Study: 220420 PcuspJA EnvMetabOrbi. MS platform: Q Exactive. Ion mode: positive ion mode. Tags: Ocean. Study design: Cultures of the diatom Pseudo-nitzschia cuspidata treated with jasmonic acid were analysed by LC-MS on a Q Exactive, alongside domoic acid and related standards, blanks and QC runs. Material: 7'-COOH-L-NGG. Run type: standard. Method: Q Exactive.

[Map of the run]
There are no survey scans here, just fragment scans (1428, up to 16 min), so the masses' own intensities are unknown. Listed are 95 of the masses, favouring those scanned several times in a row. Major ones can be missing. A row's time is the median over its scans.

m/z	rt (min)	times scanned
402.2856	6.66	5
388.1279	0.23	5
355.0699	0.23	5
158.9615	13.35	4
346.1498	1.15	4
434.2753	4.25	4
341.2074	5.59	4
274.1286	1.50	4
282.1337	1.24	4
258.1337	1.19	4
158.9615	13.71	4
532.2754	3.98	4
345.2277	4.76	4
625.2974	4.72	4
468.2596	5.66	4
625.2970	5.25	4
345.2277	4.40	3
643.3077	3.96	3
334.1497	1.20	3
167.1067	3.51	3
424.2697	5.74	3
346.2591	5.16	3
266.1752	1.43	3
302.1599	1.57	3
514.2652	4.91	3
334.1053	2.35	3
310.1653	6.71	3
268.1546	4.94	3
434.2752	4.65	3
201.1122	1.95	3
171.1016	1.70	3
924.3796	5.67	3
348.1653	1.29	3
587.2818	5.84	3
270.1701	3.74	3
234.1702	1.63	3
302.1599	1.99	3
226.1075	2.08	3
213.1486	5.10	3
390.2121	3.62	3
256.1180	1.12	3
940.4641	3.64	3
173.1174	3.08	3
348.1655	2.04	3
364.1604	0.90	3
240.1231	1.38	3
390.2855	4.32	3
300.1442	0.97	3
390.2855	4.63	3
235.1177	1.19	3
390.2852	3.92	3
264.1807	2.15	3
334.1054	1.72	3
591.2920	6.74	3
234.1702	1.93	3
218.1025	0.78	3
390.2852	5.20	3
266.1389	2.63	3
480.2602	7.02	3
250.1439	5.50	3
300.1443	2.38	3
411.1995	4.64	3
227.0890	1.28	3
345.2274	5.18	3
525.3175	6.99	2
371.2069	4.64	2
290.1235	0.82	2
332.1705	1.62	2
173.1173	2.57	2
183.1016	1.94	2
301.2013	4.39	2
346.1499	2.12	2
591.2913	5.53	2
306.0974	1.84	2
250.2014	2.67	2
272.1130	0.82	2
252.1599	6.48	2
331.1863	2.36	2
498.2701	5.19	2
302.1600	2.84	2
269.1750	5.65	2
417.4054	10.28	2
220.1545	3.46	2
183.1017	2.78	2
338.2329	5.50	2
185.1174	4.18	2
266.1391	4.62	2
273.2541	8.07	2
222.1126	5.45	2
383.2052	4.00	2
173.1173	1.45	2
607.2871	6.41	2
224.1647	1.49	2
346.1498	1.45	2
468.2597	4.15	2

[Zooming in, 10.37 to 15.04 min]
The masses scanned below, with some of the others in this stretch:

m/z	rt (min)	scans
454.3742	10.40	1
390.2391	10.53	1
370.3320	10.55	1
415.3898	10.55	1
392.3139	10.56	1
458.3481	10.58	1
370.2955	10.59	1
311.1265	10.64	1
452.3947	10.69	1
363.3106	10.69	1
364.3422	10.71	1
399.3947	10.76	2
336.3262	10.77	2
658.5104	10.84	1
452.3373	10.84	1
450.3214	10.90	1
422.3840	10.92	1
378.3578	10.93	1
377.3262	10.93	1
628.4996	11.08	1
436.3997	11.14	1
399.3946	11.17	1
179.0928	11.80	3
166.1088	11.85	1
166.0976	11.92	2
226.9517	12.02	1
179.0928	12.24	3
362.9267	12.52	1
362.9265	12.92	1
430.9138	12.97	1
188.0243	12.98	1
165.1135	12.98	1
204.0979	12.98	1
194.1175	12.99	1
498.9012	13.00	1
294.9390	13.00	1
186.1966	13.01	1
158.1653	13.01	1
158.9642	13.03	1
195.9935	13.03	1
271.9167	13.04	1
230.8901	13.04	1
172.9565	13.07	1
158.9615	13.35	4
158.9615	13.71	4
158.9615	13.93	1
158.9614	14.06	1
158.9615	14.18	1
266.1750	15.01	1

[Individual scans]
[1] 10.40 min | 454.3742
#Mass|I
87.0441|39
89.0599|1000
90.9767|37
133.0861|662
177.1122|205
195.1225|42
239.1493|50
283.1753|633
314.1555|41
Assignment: C23H52NO7+; most likely C23H48O7 as [M+NH4]+. No structure assigned.
Ranked candidates for C23H48O7 [M+NH4]+: CCCCCCCCCCCOCCOCCOCCOCCOCCOCCO: 13% | CCCCCCCCCC(C)OCCOCCOCCOCCOCCOCCO (in silico): 11% | CCCCCCC(CCCC)OCCOCCOCCOCCOCCOCCO: 3% | CCCCCCCCC(CC)OCCOCCOCCOCCOCCOCCO (in silico): 3% | not listed: 70%
Fragment ions: 89.0599: C4H9O2+ | 133.0861: C6H13O3+ | 177.1122: C8H17O4+ | 195.1225: C8H19O5+ | 239.1493: C10H23O6+ | 283.1753: C12H27O7+

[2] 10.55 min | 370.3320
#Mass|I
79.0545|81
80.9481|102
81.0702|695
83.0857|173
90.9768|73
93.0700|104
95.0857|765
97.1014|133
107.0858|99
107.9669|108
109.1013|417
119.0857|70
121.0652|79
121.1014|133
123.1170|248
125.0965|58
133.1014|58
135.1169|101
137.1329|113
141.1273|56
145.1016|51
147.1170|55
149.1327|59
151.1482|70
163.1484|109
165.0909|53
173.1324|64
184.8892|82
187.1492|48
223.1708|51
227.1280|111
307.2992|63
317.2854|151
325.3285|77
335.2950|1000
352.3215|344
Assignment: The ion is C22H44NO3+.
Fragment ions: 79.0545: C6H7+ | 81.0702: C6H9+ | 83.0857: C6H11+ | 93.0700: C7H9+ | 95.0857: C7H11+ | 97.1014: C7H13+ | 107.0858: C8H11+ | 109.1013: C8H13+ | 119.0857: C9H11+ | 121.0652: C8H9O+ | 123.1170: C9H15+ | 125.0965: C8H13O+ | 133.1014: C10H13+ | 135.1169: C10H15+ | 137.1329: C10H17+ | 141.1273: C9H17O+ | 145.1016: C11H13+ | 147.1170: C11H15+ | 149.1327: C11H17+ | 151.1482: C11H19+ | 163.1484: C12H19+ | 165.0909: C10H13O2+ | 173.1324: C13H17+ | 187.1492: C14H19+ | 307.2992: C21H39O+ (CH5NO2 lost) | 335.2950: C22H39O2+ (H2O + NH3 lost) | 352.3215: C22H42NO2+ (H2O lost)

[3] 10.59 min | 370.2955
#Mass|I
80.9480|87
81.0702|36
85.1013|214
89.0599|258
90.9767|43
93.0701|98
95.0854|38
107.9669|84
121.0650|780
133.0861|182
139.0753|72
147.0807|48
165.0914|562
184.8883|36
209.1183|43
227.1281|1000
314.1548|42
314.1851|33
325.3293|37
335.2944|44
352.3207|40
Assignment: C21H40NO4+; most likely C21H36O4 as [M+NH4]+. No structure assigned. Class: Phenol ethers.
Ranked candidates for C21H36O4 [M+NH4]+: CCCCCCC(C)(C)c1ccc(OCCOCCOCCO)cc1: 29% | not listed: 71%
Fragment ions: 85.1013: C6H13+ | 93.0701: C7H9+ | 121.0650: C8H9O+ | 139.0753: C8H11O2+ | 147.0807: C10H11O+ | 165.0914: C10H13O2+ | 227.1281: C12H19O4+

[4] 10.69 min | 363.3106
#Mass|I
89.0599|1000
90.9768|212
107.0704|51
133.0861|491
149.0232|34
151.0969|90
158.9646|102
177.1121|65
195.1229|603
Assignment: C20H43O5+; most likely C20H42O5 as [M+H]+. No structure assigned.
Fragment ions: 107.0704: C4H11O3+ | 151.0969: C6H15O4+ | 195.1229: C8H19O5+

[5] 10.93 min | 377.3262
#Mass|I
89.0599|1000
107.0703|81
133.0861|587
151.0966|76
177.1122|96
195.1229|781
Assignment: C21H45O5+; most likely C21H44O5 as [M+H]+. No structure assigned.
Ranked candidates for C21H44O5 [M+H]+: 2-[2-[2-(2-tridecoxyethoxy)ethoxy]ethoxy]ethanol, CCCCCCCCCCCCCOCCOCCOCCOCCO: 46% | 2-[2-[2-[2-(11-methyldodecoxy)ethoxy]ethoxy]ethoxy]ethanol, CC(C)CCCCCCCCCCOCCOCCOCCOCCO: 3% | not listed: 51%
Fragment ions: 107.0703: C4H11O3+ | 151.0966: C6H15O4+ | 195.1229: C8H19O5+

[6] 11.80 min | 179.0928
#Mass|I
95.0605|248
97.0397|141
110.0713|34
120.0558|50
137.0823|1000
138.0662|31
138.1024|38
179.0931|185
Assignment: The ion is C8H11N4O+.
Fragment ions: 95.0605: C5H7N2+ (C3H4N2O lost) | 97.0397: C4H5N2O+ (C4H6N2 lost) | 120.0558: C6H6N3+ (C2H5NO lost) | 137.0823: C6H9N4+ (C2H2O lost) | 179.0931: C8H11N4O+ (precursor)

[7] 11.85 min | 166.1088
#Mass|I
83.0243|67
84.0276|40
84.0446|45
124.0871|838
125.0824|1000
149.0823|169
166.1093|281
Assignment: The ion is C7H12N5+.
Fragment ions: 124.0871: C6H10N3+ (CH2N2 lost) | 125.0824: C5H9N4+ (C2H3N lost) | 149.0823: C7H9N4+ (NH3 lost) | 166.1093: C7H12N5+ (precursor)

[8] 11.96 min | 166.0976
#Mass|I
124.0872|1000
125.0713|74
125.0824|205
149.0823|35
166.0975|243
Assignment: C8H12N3O+; most likely C8H11N3O as [M+H]+. No structure assigned.
Ranked candidates for C8H11N3O [M+H]+: N-(2,5-dimethylpyrimidin-4-yl)acetamide, CC(=O)Nc1nc(C)ncc1C (in silico): 8% | N-(2,6-dimethylpyrimidin-4-yl)acetamide, CC(=O)Nc1cc(C)nc(C)n1 (in silico): 6% | N-(4,6-dimethylpyrimidin-2-yl)acetamide, CC(=O)Nc1nc(C)cc(C)n1: 6% | not listed: 80%
Fragment ions: 124.0872: C6H10N3+ (C2H2O lost) | 125.0713: C6H9N2O+ (C2H3N lost) | 166.0975: C8H12N3O+ (precursor)

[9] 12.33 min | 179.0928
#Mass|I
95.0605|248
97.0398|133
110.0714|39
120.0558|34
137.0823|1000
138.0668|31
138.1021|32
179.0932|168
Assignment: The ion is C8H11N4O+.
Fragment ions: 95.0605: C5H7N2+ (C3H4N2O lost) | 97.0398: C4H5N2O+ (C4H6N2 lost) | 137.0823: C6H9N4+ (C2H2O lost) | 179.0932: C8H11N4O+ (precursor)

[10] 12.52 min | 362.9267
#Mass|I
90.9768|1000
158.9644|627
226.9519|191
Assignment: Reads as salt cluster ion.

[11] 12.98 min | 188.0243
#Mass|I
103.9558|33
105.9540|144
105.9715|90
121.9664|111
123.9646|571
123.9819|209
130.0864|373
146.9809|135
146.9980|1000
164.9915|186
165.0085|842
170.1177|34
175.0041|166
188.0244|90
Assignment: Likely iron adduct ion: FeC5H12N2O2+.

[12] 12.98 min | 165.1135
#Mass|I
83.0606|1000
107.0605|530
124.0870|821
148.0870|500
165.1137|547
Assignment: The ion is C8H13N4+.
Fragment ions: 83.0606: C4H7N2+ (C4H6N2 lost) | 107.0605: C6H7N2+ (C2H6N2 lost) | 124.0870: C6H10N3+ (C2H3N lost) | 148.0870: C8H10N3+ (NH3 lost) | 165.1137: C8H13N4+ (precursor)

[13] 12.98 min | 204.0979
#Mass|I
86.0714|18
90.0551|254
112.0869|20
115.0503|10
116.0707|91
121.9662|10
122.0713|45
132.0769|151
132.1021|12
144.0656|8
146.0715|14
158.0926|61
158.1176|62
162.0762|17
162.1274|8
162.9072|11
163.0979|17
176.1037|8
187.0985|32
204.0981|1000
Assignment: C7H14N3O4+; most likely C7H13N3O4 as [M+H]+. No structure assigned.
Fragment ions: 86.0714: C3H8N3+ | 90.0551: C3H8NO2+ | 112.0869: C5H10N3+ (C2H4O4 lost) | 116.0707: C5H10NO2+ (C2H4N2O2 lost) | 122.0713: C6H8N3+ | 132.0769: C4H10N3O2+ (C3H4O2 lost) | 132.1021: C6H14NO2+ (CN2O2 lost) | 158.0926: C6H12N3O2+ (CH2O2 lost) | 162.0762: C6H12NO4+ (CH2N2 lost) | 204.0981: C7H14N3O4+ (precursor)

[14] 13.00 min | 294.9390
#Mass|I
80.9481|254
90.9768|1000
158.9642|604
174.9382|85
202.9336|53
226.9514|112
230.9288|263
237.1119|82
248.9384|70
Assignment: Reads as salt cluster ion.

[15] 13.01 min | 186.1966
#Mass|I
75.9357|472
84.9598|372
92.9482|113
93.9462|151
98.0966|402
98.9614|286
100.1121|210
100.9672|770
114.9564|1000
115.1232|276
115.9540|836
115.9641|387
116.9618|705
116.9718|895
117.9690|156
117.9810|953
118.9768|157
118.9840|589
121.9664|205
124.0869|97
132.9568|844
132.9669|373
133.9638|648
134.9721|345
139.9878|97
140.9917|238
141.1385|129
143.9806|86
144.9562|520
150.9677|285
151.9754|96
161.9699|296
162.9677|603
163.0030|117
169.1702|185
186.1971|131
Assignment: Tentative composition C10H24N3+. This spectrum alone may not be enough to confirm it. Much of the strong signal is not assigned to this ion.

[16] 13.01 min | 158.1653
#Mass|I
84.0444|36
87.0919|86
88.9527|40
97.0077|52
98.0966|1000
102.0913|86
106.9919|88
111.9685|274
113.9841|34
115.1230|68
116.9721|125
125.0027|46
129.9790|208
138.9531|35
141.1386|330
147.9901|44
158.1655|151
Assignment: C8H20N3+; most likely C8H19N3 as [M+H]+. No structure assigned.
Fragment ions: 87.0919: C4H11N2+ (C4H9N lost) | 98.0966: C6H12N+ (C2H8N2 lost) | 115.1230: C6H15N2+ (C2H5N lost) | 141.1386: C8H17N2+ (NH3 lost) | 158.1655: C8H20N3+ (precursor)

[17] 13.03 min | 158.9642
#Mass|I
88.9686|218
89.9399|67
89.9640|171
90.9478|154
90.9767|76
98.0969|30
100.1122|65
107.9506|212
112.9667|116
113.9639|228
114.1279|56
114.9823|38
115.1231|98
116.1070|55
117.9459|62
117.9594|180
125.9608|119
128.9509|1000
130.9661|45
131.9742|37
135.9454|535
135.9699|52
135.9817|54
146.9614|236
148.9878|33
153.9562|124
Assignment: Reads as salt cluster ion.

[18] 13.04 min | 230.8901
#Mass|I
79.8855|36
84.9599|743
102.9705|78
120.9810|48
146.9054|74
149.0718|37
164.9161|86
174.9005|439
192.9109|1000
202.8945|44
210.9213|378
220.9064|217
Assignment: Reads as inorganic or metal-containing ion.

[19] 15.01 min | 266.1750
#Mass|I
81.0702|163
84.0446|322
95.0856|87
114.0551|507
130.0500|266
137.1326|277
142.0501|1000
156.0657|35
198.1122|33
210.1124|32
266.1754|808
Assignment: The ion is C15H24NO3+.
Fragment ions: 81.0702: C6H9+ | 84.0446: C4H6NO+ | 95.0856: C7H11+ | 114.0551: C5H8NO2+ | 130.0500: C5H8NO3+ | 137.1326: C10H17+ | 142.0501: C6H8NO3+ | 266.1754: C15H24NO3+ (precursor)

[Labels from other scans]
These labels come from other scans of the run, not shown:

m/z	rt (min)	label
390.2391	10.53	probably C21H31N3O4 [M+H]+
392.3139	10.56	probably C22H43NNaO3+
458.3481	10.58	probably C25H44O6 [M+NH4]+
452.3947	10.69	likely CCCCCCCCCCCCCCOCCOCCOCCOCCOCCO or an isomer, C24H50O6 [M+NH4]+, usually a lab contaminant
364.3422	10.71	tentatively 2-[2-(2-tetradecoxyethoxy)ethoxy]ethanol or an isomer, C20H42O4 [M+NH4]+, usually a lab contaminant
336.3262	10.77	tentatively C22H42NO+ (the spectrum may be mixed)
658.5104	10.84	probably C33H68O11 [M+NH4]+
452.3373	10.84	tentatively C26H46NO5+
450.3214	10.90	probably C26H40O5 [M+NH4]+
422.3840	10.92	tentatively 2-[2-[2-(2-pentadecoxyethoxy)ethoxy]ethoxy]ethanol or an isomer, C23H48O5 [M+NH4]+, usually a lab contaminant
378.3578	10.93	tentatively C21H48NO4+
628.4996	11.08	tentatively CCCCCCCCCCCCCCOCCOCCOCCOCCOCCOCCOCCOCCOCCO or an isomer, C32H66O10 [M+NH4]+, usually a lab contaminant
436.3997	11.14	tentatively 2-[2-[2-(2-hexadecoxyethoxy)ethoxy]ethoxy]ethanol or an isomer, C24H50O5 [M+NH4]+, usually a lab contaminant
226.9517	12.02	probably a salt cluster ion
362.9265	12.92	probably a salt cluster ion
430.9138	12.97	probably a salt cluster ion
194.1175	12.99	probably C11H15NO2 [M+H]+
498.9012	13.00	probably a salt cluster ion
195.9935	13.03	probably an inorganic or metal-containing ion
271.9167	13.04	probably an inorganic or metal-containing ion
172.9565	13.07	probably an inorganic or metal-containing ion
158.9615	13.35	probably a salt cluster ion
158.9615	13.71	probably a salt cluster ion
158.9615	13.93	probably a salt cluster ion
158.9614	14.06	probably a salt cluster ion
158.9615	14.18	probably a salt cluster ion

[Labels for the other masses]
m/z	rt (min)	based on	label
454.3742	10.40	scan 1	probably C23H48O7 [M+NH4]+
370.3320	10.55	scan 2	C22H44NO3+
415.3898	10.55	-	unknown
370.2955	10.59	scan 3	probably C21H36O4 [M+NH4]+
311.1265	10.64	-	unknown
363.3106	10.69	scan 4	probably C20H42O5 [M+H]+
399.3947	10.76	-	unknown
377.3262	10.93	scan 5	probably C21H44O5 [M+H]+
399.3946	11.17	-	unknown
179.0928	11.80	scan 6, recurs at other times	C8H11N4O+ (perhaps background, or a peak's tail)
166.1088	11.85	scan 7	C7H12N5+
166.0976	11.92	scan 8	probably C8H11N3O [M+H]+
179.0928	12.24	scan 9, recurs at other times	C8H11N4O+ (perhaps background, or a peak's tail)
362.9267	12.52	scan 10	probably a salt cluster ion
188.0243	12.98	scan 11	probably an iron adduct ion
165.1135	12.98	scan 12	C8H13N4+
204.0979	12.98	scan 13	probably C7H13N3O4 [M+H]+
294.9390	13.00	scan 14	probably a salt cluster ion
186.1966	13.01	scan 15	tentatively C10H24N3+ (the spectrum may be mixed)
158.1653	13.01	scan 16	probably C8H19N3 [M+H]+
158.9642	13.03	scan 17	probably a salt cluster ion
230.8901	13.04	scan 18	probably an inorganic or metal-containing ion
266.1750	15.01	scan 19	C15H24NO3+